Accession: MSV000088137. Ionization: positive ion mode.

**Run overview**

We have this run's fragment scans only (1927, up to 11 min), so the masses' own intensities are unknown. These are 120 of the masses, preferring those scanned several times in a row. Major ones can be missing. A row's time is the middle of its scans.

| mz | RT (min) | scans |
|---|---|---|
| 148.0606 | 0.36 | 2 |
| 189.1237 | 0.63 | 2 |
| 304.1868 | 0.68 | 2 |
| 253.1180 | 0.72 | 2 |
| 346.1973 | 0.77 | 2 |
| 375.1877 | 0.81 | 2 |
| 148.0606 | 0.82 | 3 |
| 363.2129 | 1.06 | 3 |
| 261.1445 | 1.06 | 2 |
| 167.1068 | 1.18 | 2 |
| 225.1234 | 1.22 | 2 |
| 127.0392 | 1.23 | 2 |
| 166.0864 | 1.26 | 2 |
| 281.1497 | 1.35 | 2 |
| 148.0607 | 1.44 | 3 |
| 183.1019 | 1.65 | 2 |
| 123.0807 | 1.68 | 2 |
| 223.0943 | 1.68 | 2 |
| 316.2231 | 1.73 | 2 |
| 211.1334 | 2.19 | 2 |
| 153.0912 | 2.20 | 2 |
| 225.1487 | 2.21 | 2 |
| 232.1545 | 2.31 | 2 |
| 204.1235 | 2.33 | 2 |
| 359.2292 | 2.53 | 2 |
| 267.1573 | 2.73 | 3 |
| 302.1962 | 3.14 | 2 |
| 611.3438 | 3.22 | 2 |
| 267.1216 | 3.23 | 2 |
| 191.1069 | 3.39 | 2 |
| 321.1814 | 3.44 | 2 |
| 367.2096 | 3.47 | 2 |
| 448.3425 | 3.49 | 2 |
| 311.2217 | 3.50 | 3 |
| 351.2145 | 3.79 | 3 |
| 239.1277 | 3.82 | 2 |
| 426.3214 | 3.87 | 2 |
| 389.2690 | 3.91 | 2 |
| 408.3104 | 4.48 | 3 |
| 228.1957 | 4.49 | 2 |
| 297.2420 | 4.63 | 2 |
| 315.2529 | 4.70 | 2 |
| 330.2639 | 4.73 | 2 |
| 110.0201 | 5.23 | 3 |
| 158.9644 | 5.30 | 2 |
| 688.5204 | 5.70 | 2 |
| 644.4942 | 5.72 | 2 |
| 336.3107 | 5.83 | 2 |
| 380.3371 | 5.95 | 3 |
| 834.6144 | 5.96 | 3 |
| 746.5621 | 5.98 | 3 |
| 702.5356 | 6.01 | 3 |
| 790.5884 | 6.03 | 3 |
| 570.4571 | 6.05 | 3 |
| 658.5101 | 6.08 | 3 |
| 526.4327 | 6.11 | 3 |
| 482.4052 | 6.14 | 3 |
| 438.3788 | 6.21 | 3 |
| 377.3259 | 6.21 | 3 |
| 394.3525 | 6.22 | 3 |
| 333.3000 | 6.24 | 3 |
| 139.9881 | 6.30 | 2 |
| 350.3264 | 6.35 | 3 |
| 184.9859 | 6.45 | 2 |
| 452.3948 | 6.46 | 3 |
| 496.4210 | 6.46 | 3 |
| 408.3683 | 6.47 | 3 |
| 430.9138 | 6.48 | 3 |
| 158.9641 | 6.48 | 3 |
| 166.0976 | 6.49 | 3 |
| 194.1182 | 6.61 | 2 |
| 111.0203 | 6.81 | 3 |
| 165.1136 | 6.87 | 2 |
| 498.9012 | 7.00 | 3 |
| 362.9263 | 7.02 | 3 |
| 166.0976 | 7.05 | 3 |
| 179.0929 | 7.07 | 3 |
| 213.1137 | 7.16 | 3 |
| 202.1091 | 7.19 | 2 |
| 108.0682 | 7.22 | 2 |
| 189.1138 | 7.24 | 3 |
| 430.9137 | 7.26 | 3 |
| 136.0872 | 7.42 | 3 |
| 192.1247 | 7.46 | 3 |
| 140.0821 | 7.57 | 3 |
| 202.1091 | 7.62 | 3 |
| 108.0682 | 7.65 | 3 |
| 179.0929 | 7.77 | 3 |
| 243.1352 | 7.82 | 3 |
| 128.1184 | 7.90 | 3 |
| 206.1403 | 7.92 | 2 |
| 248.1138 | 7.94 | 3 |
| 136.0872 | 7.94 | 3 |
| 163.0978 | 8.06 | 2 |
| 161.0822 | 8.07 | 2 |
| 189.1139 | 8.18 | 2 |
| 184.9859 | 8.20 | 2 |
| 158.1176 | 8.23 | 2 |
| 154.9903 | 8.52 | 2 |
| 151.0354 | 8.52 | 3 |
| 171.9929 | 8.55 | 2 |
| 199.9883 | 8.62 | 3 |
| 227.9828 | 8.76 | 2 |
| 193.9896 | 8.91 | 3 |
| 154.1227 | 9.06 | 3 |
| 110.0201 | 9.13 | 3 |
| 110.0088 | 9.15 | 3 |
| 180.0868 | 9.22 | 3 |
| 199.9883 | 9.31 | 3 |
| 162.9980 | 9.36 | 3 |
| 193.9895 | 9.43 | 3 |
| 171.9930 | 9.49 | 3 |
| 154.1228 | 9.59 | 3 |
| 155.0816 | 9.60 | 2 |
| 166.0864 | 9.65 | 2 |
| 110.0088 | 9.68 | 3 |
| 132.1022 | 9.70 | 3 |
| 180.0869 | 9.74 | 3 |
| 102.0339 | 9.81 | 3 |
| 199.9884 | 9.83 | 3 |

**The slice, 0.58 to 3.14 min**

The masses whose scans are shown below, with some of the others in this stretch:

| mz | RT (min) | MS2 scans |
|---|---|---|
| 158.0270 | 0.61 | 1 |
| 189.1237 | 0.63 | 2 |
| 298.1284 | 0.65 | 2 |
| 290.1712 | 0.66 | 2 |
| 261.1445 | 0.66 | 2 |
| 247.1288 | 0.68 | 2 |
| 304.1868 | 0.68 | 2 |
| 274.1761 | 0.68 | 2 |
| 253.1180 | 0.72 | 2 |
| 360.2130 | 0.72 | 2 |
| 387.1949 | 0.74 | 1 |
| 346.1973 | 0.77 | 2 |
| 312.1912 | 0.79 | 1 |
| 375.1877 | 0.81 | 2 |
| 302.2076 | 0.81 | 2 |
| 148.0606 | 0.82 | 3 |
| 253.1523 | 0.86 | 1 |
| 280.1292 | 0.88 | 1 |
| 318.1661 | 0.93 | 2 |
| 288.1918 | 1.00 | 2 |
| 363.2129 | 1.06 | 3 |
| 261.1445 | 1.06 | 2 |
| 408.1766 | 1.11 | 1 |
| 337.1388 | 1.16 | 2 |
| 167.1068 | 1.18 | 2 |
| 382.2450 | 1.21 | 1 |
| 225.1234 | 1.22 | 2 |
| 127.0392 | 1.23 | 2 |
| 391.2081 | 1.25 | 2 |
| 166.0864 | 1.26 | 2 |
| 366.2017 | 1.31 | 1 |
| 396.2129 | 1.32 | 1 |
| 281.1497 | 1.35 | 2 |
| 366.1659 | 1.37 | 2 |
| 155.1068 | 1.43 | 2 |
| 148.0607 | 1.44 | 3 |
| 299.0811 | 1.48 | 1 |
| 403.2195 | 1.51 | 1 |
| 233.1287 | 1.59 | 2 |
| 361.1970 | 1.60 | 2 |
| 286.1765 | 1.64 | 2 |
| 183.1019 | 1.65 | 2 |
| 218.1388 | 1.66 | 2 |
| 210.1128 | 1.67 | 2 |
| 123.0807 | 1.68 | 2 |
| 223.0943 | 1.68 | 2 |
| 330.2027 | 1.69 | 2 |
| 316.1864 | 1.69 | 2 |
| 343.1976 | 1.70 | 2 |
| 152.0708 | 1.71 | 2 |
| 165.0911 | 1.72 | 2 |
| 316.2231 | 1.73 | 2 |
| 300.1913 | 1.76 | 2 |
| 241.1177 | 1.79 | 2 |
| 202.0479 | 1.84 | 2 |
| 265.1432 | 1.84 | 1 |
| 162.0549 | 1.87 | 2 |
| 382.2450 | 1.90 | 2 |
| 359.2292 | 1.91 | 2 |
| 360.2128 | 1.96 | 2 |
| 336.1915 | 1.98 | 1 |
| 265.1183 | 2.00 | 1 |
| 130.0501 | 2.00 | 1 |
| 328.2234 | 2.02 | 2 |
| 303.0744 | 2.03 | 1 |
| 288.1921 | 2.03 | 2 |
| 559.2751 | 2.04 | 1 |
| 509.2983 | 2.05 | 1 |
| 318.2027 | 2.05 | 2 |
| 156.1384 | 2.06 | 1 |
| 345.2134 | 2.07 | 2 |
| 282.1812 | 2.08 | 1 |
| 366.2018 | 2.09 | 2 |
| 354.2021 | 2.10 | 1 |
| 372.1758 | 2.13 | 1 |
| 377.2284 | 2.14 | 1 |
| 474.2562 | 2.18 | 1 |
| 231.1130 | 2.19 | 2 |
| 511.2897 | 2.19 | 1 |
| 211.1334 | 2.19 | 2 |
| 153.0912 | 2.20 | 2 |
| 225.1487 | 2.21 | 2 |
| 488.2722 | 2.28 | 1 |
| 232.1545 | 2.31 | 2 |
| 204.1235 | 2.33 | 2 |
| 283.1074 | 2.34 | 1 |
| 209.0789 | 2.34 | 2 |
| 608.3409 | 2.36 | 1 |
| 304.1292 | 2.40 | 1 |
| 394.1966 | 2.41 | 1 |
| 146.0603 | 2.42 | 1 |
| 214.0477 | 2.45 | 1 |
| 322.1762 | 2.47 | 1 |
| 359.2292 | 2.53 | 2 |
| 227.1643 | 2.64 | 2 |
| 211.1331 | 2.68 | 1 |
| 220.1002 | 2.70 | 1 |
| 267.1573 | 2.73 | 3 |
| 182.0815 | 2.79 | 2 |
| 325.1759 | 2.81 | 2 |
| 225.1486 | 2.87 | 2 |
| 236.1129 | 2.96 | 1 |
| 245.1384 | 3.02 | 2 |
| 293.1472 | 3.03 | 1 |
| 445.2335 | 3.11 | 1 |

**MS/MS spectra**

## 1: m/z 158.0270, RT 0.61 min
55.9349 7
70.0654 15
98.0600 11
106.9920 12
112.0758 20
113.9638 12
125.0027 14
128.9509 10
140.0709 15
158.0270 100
Best ion formula, uncertain: C6H8NO2S+. This spectrum alone may not be enough to confirm it.

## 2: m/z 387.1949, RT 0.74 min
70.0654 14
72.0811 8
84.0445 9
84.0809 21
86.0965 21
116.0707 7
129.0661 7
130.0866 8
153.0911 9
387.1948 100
Ranked ion formulas (unconfirmed): C18H31N2O5S+, score 0.73. If right, neutral C18H30N2O5S, [M+H]+. Under C18H31N2O5S+: peaks explained: 153.0911 C9H13O2+, 130.0866 C6H12NO2+, 129.0661 C5H9N2O2+, 116.0707 C5H10NO2+, 86.0965 C5H12N+, 84.0809 C5H10N+, 84.0445 C4H6NO+, 72.0811 C4H10N+, 70.0654 C4H8N+. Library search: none.

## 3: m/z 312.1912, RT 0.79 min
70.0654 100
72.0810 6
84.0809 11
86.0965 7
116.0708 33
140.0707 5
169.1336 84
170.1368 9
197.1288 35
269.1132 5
Tentatively Pro-Val-Pro, CC(C)C(NC(=O)C1CCCN1)C(=O)N1CCCC1C(=O)O or a related isomer (C15H25N3O4, [M+H]+). (p = 0.60). Class: Carboxylic acids and derivatives.
Annotated peaks:
- 70.0654 C4H8N+
- 72.0810 C4H10N+
- 84.0809 C5H10N+
- 86.0965 C5H12N+
- 116.0708 C5H10NO2+
- 140.0707 C7H10NO2+
- 169.1336 C9H17N2O+
- 197.1288 C10H17N2O2+

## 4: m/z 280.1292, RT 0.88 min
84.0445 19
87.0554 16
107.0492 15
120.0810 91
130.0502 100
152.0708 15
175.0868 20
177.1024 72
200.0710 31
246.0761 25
Likely asparaginyl-phenylalanine, NC(=O)CC(N)C(=O)NC(Cc1ccccc1)C(=O)O or a close isomer (C13H17N3O4, [M+H]+). (p = 0.87). Class: Carboxylic acids and derivatives.
Annotated peaks:
- 84.0445 C4H6NO+
- 87.0554 C3H7N2O+
- 107.0492 C7H7O+
- 120.0810 C8H10N+
- 130.0502 C5H8NO3+
- 152.0708 C8H10NO2+
- 175.0868 C10H11N2O+
- 177.1024 C10H13N2O+
- 200.0710 C12H10NO2+

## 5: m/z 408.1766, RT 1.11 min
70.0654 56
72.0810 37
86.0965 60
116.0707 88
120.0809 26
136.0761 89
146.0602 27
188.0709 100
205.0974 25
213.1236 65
Likely formula C19H25N3O7 ([M+H]+, ion C19H26N3O7+). (p = 0.79). Class: Carboxylic acids and derivatives.
Annotated peaks:
- 70.0654 C4H8N+
- 72.0810 C4H10N+
- 86.0965 C5H12N+
- 116.0707 C5H10NO2+
- 120.0809 C8H10N+
- 136.0761 C8H10NO+
- 146.0602 C9H8NO+
- 188.0709 C11H10NO2+
- 205.0974 C11H13N2O2+
- 213.1236 C10H17N2O3+
Candidates for C19H25N3O7 [M+H]+, with the chance of each:
- 15% Glu-Tyr-Pro, NC(CCC(=O)O)C(=O)NC(Cc1ccc(O)cc1)C(=O)N1CCCC1C(=O)O
- 7% Tyr-Glu-Pro, NC(Cc1ccc(O)cc1)C(=O)NC(CCC(=O)O)C(=O)N1CCCC1C(=O)O
- 78% other

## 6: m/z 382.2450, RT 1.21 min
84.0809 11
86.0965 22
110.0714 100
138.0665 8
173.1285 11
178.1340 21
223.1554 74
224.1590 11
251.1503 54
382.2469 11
Tentatively CCC(C)C(NC(=O)C(Cc1cnc[nH]1)NC(=O)C(N)CC(C)C)C(=O)O or a related isomer (C18H31N5O4, [M+H]+). (p = 0.52). Class: Polypeptides.
Annotated peaks:
- 84.0809 C5H10N+
- 86.0965 C5H12N+
- 110.0714 C5H8N3+
- 138.0665 C6H8N3O+
- 173.1285 C8H17N2O2+
- 178.1340 C10H16N3+
- 223.1554 C11H19N4O+
- 251.1503 C12H19N4O2+
- 382.2469 C18H32N5O4+ (precursor)

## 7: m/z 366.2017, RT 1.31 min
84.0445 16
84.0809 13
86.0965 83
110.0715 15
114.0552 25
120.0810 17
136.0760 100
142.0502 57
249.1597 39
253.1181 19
Tentatively Ile-Tyr-Ala, CCC(C)C(N)C(=O)NC(Cc1ccc(O)cc1)C(=O)NC(C)C(=O)O or a related isomer (C18H27N3O5, [M+H]+). (p = 0.50).
Annotated peaks:
- 84.0445 C4H6NO+
- 84.0809 C5H10N+
- 86.0965 C5H12N+
- 110.0715 C5H8N3+
- 114.0552 C5H8NO2+
- 120.0810 C8H10N+
- 136.0760 C8H10NO+
- 142.0502 C6H8NO3+
- 249.1597 C14H21N2O2+
- 253.1181 C12H17N2O4+

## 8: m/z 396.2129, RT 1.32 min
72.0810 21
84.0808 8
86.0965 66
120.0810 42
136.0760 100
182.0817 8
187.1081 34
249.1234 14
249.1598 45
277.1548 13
Tentatively Leu-Tyr-Thr, CC(C)CC(N)C(=O)NC(Cc1ccc(O)cc1)C(=O)NC(C(=O)O)C(C)O or a related isomer (C19H29N3O6, [M+H]+). (p = 0.52).
Annotated peaks:
- 72.0810 C4H10N+
- 84.0808 C5H10N+
- 86.0965 C5H12N+
- 120.0810 C8H10N+
- 136.0760 C8H10NO+
- 182.0817 C9H12NO3+
- 187.1081 C8H15N2O3+
- 249.1234 C13H17N2O3+
- 249.1598 C14H21N2O2+
- 277.1548 C15H21N2O3+

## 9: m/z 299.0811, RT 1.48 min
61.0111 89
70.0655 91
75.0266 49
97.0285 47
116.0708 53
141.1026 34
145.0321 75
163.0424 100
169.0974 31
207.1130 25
[M+H]+ of C11H14N4O4S, probably 5'-Methylthioinosine, CSCC1OC(n2cnc3c(=O)[nH]cnc32)C(O)C1O. (p = 0.73). Class: 5'-deoxyribonucleosides.
Annotated peaks:
- 61.0111 C2H5S+
- 70.0655 C4H8N+
- 75.0266 C3H7S+
- 97.0285 C5H5O2+
- 116.0708 C5H10NO2+
- 141.1026 C7H13N2O+
- 145.0321 C6H9O2S+
- 163.0424 C6H11O3S+
- 169.0974 C8H13N2O2+
- 207.1130 C11H15N2O2+ (N2O2S lost)
Candidates for C11H14N4O4S [M+H]+, with the chance of each:
- 73% 5'-Methylthioinosine, CSCC1OC(n2cnc3c(=O)[nH]cnc32)C(O)C1O
- 27% other

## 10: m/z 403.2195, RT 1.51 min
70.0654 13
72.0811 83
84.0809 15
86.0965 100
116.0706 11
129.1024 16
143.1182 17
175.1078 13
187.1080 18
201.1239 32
Best ion formula, uncertain: C17H31N4O7+. (p = 0.66).
Annotated peaks:
- 70.0654 C4H8N+
- 72.0811 C4H10N+
- 84.0809 C5H10N+
- 86.0965 C5H12N+
- 116.0706 C5H10NO2+
- 129.1024 C6H13N2O+
- 143.1182 C7H15N2O+
- 175.1078 C7H15N2O3+
- 187.1080 C8H15N2O3+
- 201.1239 C9H17N2O3+

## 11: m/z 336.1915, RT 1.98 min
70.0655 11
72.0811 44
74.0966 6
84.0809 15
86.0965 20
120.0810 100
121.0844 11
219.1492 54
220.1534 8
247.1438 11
Likely formula C17H25N3O4 ([M+H]+, ion C17H26N3O4+). (p = 0.98).
Annotated peaks:
- 70.0655 C4H8N+
- 72.0811 C4H10N+
- 74.0966 C4H12N+
- 84.0809 C5H10N+
- 86.0965 C5H12N+
- 120.0810 C8H10N+
- 219.1492 C13H19N2O+
- 247.1438 C14H19N2O2+ (C3H7NO2 lost)
Candidates for C17H25N3O4 [M+H]+, with the chance of each:
- 45% Phe-Val-Ala, CC(NC(=O)C(NC(=O)C(N)Cc1ccccc1)C(C)C)C(=O)O
- 8% Phe-Ala-Val, CC(NC(=O)C(N)Cc1ccccc1)C(=O)NC(C(=O)O)C(C)C
- 47% other

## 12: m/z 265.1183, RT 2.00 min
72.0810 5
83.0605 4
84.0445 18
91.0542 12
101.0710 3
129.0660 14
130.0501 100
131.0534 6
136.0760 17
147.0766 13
Neutral formula C13H16N2O4 ([M+H]+); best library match Phenylacetylglutamine, SMILES O=C(O)C(CCC(=N)O)N=C(O)Cc1ccccc1. (Organic acids and derivatives > Carboxylic acids and derivatives).
Annotated peaks:
- 83.0605 C4H7N2+
- 84.0445 C4H6NO+
- 91.0542 C7H7+ benzyl/tropylium
- 101.0710 C4H9N2O+
- 129.0660 C5H9N2O2+
- 130.0501 C5H8NO3+
- 136.0760 C8H10NO+
- 147.0766 C5H11N2O3+

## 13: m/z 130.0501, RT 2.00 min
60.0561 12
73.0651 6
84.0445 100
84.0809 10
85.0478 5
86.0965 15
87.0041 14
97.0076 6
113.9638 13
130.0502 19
The ion is C5H8NO3+. May be an in-source fragment. (p = 0.97).
Annotated peaks:
- 84.0445 C4H6NO+ (CH2O2 lost)
- 130.0502 C5H8NO3+ (precursor)

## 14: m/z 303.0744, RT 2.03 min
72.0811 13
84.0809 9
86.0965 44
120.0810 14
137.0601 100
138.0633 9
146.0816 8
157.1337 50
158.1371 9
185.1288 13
Elutes with scan 12, and the two masses fit one molecule, C13H16N2O4, as [M+H]+ there and [M+K]+ here. Tentatively Phenylacetylglutamine, NC(=O)CCC(NC(=O)Cc1ccccc1)C(=O)O (C13H16N2O4, [M+K]+). This ion alone may not settle the call. (p = 0.53).
Annotated peaks:
- 72.0811 C4H10N+
- 84.0809 C5H10N+
- 86.0965 C5H12N+
- 120.0810 C8H10N+
- 137.0601 C8H9O2+
- 146.0816 C6H12NO3+

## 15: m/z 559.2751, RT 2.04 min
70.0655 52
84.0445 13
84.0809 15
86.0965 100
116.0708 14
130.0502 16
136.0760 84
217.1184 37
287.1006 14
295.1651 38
Likely formula C23H38N6O10 ([M+H]+, ion C23H39N6O10+). (p = 0.73).
Annotated peaks:
- 70.0655 C4H8N+
- 84.0445 C4H6NO+
- 84.0809 C5H10N+
- 86.0965 C5H12N+
- 116.0708 C5H10NO2+
- 130.0502 C5H8NO3+
- 136.0760 C8H10NO+
- 217.1184 C9H17N2O4+
- 295.1651 C15H23N2O4+

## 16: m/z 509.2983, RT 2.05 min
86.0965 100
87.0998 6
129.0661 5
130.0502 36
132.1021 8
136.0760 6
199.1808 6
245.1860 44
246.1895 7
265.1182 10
Small ions: 136.0760 C8H10NO+, 132.1021 C6H14NO2+, 130.0502 C5H8NO3+, 129.0661 C5H9N2O2+, 86.0965 C5H12N+. Possible markers: 86.0965 (leucine or isoleucine immonium). No formula scored well. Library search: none.

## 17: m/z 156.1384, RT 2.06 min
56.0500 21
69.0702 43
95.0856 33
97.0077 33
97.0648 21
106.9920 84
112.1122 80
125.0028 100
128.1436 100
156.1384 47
The ion is C9H18NO+. (p = 0.97).
Annotated peaks:
- 56.0500 C3H6N+
- 69.0702 C5H9+ (C4H9NO lost)
- 95.0856 C7H11+ (C2H7NO lost)
- 97.0648 C6H9O+ (C3H9N lost)
- 112.1122 C7H14N+ (C2H4O lost)
- 128.1436 C8H18N+ (CO lost)
- 156.1384 C9H18NO+ (precursor)

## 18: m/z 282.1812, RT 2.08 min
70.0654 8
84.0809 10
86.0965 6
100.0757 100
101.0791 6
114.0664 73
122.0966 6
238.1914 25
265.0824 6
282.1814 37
Best ion formula, uncertain: C14H24N3O3+. This ion alone may not settle the call. (p = 0.79).
Annotated peaks:
- 70.0654 C4H8N+
- 84.0809 C5H10N+
- 86.0965 C5H12N+
- 100.0757 C5H10NO+
- 114.0664 C4H8N3O+
- 122.0966 C8H12N+
- 238.1914 C13H24N3O+ (CO2 lost)
- 282.1814 C14H24N3O3+ (precursor)

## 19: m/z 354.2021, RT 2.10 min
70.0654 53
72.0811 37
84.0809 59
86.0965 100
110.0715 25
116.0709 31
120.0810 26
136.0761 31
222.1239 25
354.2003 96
Ranked ion formulas (unconfirmed): C17H28N3O5+, score 0.50. If right, neutral C17H27N3O5, [M+H]+. Under C17H28N3O5+: fragment formulas: 222.1239 C11H16N3O2+, 136.0761 C8H10NO+, 120.0810 C8H10N+, 116.0709 C5H10NO2+, 110.0715 C5H8N3+, 86.0965 C5H12N+, 84.0809 C5H10N+, 72.0811 C4H10N+, 70.0654 C4H8N+. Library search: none.

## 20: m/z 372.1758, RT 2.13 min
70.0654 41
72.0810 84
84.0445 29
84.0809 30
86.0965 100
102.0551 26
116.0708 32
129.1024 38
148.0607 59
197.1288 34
Likely formula C16H25N3O7 ([M+H]+, ion C16H26N3O7+). (p = 0.85).
Annotated peaks:
- 70.0654 C4H8N+
- 72.0810 C4H10N+
- 84.0445 C4H6NO+
- 84.0809 C5H10N+
- 86.0965 C5H12N+
- 102.0551 C4H8NO2+
- 116.0708 C5H10NO2+
- 129.1024 C6H13N2O+
- 148.0607 C5H10NO4+
- 197.1288 C10H17N2O2+
Candidates, with the chance of each:
- 15% CC(C)CC(NC(=O)C1CCC(=O)N1)C(=O)NC(CCC(=O)O)C(=O)O as [M+H]+ (in silico)
- 10% Glu-Leu-Glu, CC(C)CC(NC(=O)C(N)CCC(=O)O)C(=O)NC(CCC(=O)O)C(=O)O as [M+H-H2O]+
- 75% other

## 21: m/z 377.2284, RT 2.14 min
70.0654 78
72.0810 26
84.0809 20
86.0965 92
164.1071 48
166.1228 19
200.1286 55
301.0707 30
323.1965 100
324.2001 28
Likely formula C17H32N2O7 ([M+H]+, ion C17H33N2O7+). (p = 0.87).
Annotated peaks:
- 70.0654 C4H8N+
- 72.0810 C4H10N+
- 84.0809 C5H10N+
- 86.0965 C5H12N+
- 164.1071 C10H14NO+
- 166.1228 C10H16NO+
- 200.1286 C10H18NO3+
- 323.1965 C17H27N2O4+ (3 H2O lost)

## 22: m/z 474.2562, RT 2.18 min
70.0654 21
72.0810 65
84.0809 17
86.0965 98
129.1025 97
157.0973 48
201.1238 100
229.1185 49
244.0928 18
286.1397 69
Likely formula C20H35N5O8 ([M+H]+, ion C20H36N5O8+). (p = 0.98). Class: Polypeptides.
Annotated peaks:
- 70.0654 C4H8N+
- 72.0810 C4H10N+
- 84.0809 C5H10N+
- 86.0965 C5H12N+
- 129.1025 C6H13N2O+
- 157.0973 C7H13N2O2+
- 201.1238 C9H17N2O3+
- 229.1185 C10H17N2O4+
- 244.0928 C9H14N3O5+
- 286.1397 C12H20N3O5+

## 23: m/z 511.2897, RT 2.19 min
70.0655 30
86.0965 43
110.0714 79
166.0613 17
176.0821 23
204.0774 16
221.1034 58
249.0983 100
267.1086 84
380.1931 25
Small ions: 110.0714 C5H8N3+, 86.0965 C5H12N+, 70.0655 C4H8N+. Possible markers: 110.0714 (histidine immonium), 86.0965 (leucine or isoleucine immonium), 70.0655 (proline immonium). No formula scored well. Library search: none.

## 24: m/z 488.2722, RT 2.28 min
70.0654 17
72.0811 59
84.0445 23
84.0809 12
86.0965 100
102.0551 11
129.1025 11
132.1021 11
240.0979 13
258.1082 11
The ion is C21H38N5O8+. (p = 0.97).
Annotated peaks:
- 70.0654 C4H8N+
- 72.0811 C4H10N+
- 84.0445 C4H6NO+
- 84.0809 C5H10N+
- 86.0965 C5H12N+
- 102.0551 C4H8NO2+
- 129.1025 C6H13N2O+
- 132.1021 C6H14NO2+
- 240.0979 C10H14N3O4+
- 258.1082 C10H16N3O5+

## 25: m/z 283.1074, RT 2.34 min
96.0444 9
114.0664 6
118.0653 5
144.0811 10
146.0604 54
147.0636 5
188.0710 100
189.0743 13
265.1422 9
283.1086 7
The ion is C16H15N2O3+. A better scan would help confirm this. (p = 0.92).
Annotated peaks:
- 96.0444 C5H6NO+
- 118.0653 C8H8N+
- 144.0811 C10H10N+
- 146.0604 C9H8NO+
- 188.0710 C11H10NO2+ (C5H5NO lost)
- 283.1086 C16H15N2O3+ (precursor)
Candidates for C16H15N2O3 [M]+, with the chance of each:
- 18% O=C(O)C(Cc1c[nH]c2ccccc12)[n+]1cccc(O)c1 (in silico)
- 82% other

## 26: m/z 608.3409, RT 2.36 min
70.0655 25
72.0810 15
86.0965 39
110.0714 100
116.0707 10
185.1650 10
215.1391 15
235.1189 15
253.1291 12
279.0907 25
Small ions: 116.0707 C5H10NO2+, 110.0714 C5H8N3+, 86.0965 C5H12N+, 72.0810 C4H10N+, 70.0655 C4H8N+. Possible markers: 110.0714 (histidine immonium), 86.0965 (leucine or isoleucine immonium), 70.0655 (proline immonium). No formula scored well. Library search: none.

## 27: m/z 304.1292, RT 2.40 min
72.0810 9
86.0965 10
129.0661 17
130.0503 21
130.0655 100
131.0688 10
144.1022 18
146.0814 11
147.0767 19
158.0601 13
Tentatively indol-3-ylacetylglutamine, NC(=O)CCC(NC(=O)Cc1c[nH]c2ccccc12)C(=O)O (C15H17N3O4, [M+H]+). (p = 0.68). Class: Carboxylic acids and derivatives.
Annotated peaks:
- 72.0810 C4H10N+
- 86.0965 C5H12N+
- 129.0661 C5H9N2O2+
- 130.0503 C5H8NO3+
- 130.0655 C9H8N+
- 144.1022 C7H14NO2+
- 146.0814 C6H12NO3+
- 147.0767 C5H11N2O3+
- 158.0601 C10H8NO+
Candidates for C15H17N3O4 [M+H]+, with the chance of each:
- 68% indol-3-ylacetylglutamine, NC(=O)CCC(NC(=O)Cc1c[nH]c2ccccc12)C(=O)O
- 32% other

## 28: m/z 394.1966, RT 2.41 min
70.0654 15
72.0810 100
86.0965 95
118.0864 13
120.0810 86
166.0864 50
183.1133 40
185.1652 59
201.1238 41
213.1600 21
Likely formula C19H27N3O6 ([M+H]+, ion C19H28N3O6+). (p = 0.98).
Annotated peaks:
- 70.0654 C4H8N+
- 72.0810 C4H10N+
- 86.0965 C5H12N+
- 118.0864 C5H12NO2+
- 120.0810 C8H10N+
- 166.0864 C9H12NO2+
- 183.1133 C9H15N2O2+
- 185.1652 C10H21N2O+
- 201.1238 C9H17N2O3+
- 213.1600 C11H21N2O2+
Candidates for C19H27N3O6 [M+H]+, with the chance of each:
- 47% Val-Glu-Phe, CC(C)C(N)C(=O)NC(CCC(=O)O)C(=O)NC(Cc1ccccc1)C(=O)O
- 18% Glu-Val-Phe, CC(C)C(NC(=O)C(N)CCC(=O)O)C(=O)NC(Cc1ccccc1)C(=O)O
- 35% other

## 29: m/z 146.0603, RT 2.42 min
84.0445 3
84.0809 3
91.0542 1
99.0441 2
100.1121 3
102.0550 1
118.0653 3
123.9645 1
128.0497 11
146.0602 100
The ion is C9H8NO+.

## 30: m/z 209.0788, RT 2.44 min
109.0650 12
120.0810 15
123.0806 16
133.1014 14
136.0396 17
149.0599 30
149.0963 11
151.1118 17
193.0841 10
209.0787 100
Small ions: 123.0806 C8H11O+, 109.0650 C7H9O+. No formula scored well. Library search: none.

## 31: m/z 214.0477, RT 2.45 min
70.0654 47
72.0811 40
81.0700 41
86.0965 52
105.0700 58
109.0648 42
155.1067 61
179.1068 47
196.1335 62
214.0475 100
The ion is C10H9NNaO3+. This ion alone may not settle the call. Much of the strong signal is not assigned to this ion.

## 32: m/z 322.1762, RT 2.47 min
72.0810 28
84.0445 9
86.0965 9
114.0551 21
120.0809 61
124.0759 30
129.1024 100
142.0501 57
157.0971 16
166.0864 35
Likely formula C16H23N3O4 ([M+H]+, ion C16H24N3O4+). (p = 0.97).
Annotated peaks:
- 72.0810 C4H10N+
- 84.0445 C4H6NO+
- 86.0965 C5H12N+
- 114.0551 C5H8NO2+
- 120.0809 C8H10N+
- 124.0759 C7H10NO+
- 129.1024 C6H13N2O+
- 142.0501 C6H8NO3+
- 157.0971 C7H13N2O2+
- 166.0864 C9H12NO2+

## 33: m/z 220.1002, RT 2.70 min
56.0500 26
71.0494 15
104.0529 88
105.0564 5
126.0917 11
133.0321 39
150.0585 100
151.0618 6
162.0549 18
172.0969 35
Formula C9H17NO3S, ion [M+H]+. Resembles Met-C4:0 (CCCC(=O)NC(CCSC)C(=O)O) but not peak for peak; possibly an isomer.
Annotated peaks:
- 56.0500 C3H6N+
- 71.0494 C4H7O+
- 104.0529 C4H10NS+
- 126.0917 C7H12NO+ (C2H6O2S lost)
- 133.0321 C5H9O2S+ (C4H9NO lost)
- 150.0585 C5H12NO2S+ (C4H6O lost)
- 172.0969 C8H14NO3+ (CH4S lost)

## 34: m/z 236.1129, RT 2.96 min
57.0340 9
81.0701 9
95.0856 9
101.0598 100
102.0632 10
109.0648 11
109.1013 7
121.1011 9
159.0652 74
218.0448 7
Likely formula C9H14O6 ([M+NH4]+, ion C9H18NO6+). (p = 0.97).
Annotated peaks:
- 57.0340 C3H5O+
- 81.0701 C6H9+
- 95.0856 C7H11+
- 101.0598 C5H9O2+
- 109.0648 C7H9O+
- 109.1013 C8H13+
- 159.0652 C7H11O4+ (C2H7NO2 lost)
Candidates for C9H14O6 [M+NH4]+, with the chance of each:
- 13% 1,1-diacetyloxypropan-2-yl acetate, CC(=O)OC(C)C(OC(C)=O)OC(C)=O
- 4% triacetin, CC(=O)OCC(COC(C)=O)OC(C)=O
- 3% 1-acetyloxypropan-2-yl 2-acetyloxyacetate, CC(=O)OCC(=O)OC(C)COC(C)=O
- 80% other

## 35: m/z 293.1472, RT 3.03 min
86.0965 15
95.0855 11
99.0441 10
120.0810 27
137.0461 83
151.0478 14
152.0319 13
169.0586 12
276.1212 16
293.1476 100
Likely formula C13H22N2O4 ([M+Na]+, ion C13H22N2NaO4+). (p = 0.87). Class: Carboxylic acids and derivatives. This ion alone may not settle the call.
Annotated peaks:
- 86.0965 C5H12N+
- 95.0855 C7H11+
- 99.0441 C5H7O2+
- 120.0810 C8H10N+
- 151.0478 C5H8N2NaO2+
- 152.0319 C5H7NNaO3+
- 169.0586 C5H10N2NaO3+
- 276.1212 C13H19NNaO4+ (NH3 lost)
- 293.1476 C13H22N2NaO4+ (precursor)

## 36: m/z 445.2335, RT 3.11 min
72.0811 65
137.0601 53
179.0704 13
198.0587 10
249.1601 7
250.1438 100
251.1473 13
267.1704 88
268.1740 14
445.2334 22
Tentatively JBIR-94, COc1cc(CCC(=O)NCCCCNC(=O)CCc2ccc(O)c(OC)c2)ccc1O (C24H32N2O6, [M+H]+). (p = 0.68). Class: Phenols.
Annotated peaks:
- 72.0811 C4H10N+
- 137.0601 C8H9O2+
- 179.0704 C10H11O3+
- 249.1601 C14H21N2O2+
- 250.1438 C14H20NO3+
- 267.1704 C14H23N2O3+
- 445.2334 C24H33N2O6+ (precursor)
Candidates for C24H32N2O6 [M+H]+, with the chance of each:
- 68% JBIR-94, COc1cc(CCC(=O)NCCCCNC(=O)CCc2ccc(O)c(OC)c2)ccc1O
- 32% other

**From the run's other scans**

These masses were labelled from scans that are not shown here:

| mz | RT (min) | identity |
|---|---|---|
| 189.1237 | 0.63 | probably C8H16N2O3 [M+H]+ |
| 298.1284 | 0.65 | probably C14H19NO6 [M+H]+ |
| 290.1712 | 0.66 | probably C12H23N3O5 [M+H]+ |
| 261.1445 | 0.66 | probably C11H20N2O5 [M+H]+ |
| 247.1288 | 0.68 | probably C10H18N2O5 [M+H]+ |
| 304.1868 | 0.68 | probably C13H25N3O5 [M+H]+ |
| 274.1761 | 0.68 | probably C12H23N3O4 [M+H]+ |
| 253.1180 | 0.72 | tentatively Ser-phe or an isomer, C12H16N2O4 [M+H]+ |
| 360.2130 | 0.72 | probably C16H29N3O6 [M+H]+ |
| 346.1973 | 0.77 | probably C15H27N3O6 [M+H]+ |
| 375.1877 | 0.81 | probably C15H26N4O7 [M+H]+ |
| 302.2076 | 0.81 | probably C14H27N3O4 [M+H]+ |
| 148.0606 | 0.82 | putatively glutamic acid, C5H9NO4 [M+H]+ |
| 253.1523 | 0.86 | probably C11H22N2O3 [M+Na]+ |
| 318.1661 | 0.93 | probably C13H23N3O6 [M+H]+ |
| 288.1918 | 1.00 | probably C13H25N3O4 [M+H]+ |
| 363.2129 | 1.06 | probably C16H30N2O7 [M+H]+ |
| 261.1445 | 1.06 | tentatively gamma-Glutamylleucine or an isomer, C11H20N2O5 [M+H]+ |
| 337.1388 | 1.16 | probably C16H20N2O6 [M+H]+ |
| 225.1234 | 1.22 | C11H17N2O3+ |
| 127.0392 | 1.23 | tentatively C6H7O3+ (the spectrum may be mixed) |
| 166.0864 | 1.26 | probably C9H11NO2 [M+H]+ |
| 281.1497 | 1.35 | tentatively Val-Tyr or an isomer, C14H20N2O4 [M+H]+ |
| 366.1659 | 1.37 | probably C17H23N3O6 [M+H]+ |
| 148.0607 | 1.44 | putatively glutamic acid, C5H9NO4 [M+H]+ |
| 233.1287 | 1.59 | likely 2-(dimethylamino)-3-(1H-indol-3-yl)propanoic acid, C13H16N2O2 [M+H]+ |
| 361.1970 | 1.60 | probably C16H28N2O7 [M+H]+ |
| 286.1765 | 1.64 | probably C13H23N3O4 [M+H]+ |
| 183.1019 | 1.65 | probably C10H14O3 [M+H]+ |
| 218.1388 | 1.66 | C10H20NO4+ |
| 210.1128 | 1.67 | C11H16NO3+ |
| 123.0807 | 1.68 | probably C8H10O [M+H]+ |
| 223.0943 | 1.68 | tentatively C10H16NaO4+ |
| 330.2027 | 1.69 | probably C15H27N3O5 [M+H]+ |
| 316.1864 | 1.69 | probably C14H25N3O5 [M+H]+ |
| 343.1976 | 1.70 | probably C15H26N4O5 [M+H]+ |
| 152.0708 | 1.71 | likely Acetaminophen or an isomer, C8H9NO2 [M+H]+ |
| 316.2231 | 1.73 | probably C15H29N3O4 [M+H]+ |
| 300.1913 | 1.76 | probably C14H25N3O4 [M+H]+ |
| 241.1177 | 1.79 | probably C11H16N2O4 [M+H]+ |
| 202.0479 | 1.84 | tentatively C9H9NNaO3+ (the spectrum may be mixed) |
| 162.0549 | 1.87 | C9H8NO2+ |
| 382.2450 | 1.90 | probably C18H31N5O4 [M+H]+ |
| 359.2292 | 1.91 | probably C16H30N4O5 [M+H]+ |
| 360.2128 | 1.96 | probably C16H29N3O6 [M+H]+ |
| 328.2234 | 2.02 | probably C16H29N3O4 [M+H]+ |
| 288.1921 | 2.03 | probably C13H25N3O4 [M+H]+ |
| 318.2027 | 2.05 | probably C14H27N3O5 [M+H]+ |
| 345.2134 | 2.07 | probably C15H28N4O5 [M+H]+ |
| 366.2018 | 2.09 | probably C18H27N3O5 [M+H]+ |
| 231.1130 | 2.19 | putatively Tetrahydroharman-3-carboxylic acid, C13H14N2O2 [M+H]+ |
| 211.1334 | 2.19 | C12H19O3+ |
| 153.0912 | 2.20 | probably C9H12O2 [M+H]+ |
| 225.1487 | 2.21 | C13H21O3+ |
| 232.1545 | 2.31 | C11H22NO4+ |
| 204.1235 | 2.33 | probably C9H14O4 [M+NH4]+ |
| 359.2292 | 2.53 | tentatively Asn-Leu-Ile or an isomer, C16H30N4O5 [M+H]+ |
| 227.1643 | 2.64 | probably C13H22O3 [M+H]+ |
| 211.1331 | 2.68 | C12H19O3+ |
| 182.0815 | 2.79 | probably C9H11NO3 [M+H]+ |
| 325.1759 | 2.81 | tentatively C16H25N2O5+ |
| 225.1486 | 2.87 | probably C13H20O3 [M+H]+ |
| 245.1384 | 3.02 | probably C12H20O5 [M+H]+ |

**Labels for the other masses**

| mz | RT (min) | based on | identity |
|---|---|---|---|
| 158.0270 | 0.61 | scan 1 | tentatively C6H8NO2S+ |
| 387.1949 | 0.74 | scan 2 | unknown |
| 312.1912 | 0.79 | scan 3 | tentatively Pro-Val-Pro or an isomer, C15H25N3O4 [M+H]+ |
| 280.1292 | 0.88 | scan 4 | likely asparaginyl-phenylalanine or an isomer, C13H17N3O4 [M+H]+ |
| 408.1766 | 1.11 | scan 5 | probably C19H25N3O7 [M+H]+ |
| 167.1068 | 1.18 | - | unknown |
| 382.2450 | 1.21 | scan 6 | tentatively CCC(C)C(NC(=O)C(Cc1cnc[nH]1)NC(=O)C(N)CC(C)C)C(=O)O or an isomer, C18H31N5O4 [M+H]+ |
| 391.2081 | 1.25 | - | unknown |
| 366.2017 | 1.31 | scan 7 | tentatively Ile-Tyr-Ala or an isomer, C18H27N3O5 [M+H]+ |
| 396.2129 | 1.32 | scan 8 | tentatively Leu-Tyr-Thr or an isomer, C19H29N3O6 [M+H]+ |
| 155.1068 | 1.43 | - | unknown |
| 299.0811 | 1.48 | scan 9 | likely 5'-Methylthioinosine, C11H14N4O4S [M+H]+ |
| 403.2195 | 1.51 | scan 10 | tentatively C17H31N4O7+ |
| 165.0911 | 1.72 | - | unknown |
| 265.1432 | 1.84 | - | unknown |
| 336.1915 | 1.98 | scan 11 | probably C17H25N3O4 [M+H]+ |
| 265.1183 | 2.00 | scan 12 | putatively Phenylacetylglutamine, C13H16N2O4 [M+H]+ |
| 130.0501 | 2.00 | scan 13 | C5H8NO3+ |
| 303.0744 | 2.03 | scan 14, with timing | probably [M+K]+ of the molecule that gives 265.1183 (putatively Phenylacetylglutamine) |
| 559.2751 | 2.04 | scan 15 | probably C23H38N6O10 [M+H]+ |
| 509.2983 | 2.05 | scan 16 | unknown |
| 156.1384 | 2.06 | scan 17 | C9H18NO+ |
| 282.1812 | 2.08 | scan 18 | tentatively C14H24N3O3+ |
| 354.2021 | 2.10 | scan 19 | unknown |
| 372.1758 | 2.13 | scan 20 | probably C16H25N3O7 [M+H]+ |
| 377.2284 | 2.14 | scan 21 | probably C17H32N2O7 [M+H]+ |
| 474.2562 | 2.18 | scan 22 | probably C20H35N5O8 [M+H]+ |
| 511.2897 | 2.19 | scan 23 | unknown |
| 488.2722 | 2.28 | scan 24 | C21H38N5O8+ |
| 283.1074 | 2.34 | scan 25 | probably C16H15N2O3+ |
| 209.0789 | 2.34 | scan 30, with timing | probably [M+Na]+ of the molecule that gives 204.1235 (C9H14O4) |
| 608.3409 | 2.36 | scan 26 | unknown |
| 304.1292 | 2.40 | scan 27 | tentatively indol-3-ylacetylglutamine, C15H17N3O4 [M+H]+ |
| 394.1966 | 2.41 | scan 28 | probably C19H27N3O6 [M+H]+ |
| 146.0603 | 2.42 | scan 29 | probably C9H8NO+ |
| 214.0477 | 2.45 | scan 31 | probably C10H9NNaO3+ (the spectrum may be mixed) |
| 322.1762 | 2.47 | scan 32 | probably C16H23N3O4 [M+H]+ |
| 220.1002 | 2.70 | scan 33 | tentatively Met-C4:0 or an isomer, C9H17NO3S [M+H]+ |
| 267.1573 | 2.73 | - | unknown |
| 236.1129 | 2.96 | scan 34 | probably C9H14O6 [M+NH4]+ |
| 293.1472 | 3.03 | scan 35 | probably C13H22N2O4 [M+Na]+ |
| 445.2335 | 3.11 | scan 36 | tentatively JBIR-94, C24H32N2O6 [M+H]+ |

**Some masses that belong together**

- At 2.00 min, 2 masses probably come from one molecule, putatively Phenylacetylglutamine (C13H16N2O4): 265.1183 [M+H]+ and 303.0744 [M+K]+.
- At 2.33 min, 2 masses probably come from one molecule, C9H14O4: 204.1235 [M+NH4]+ and 209.0789 [M+Na]+.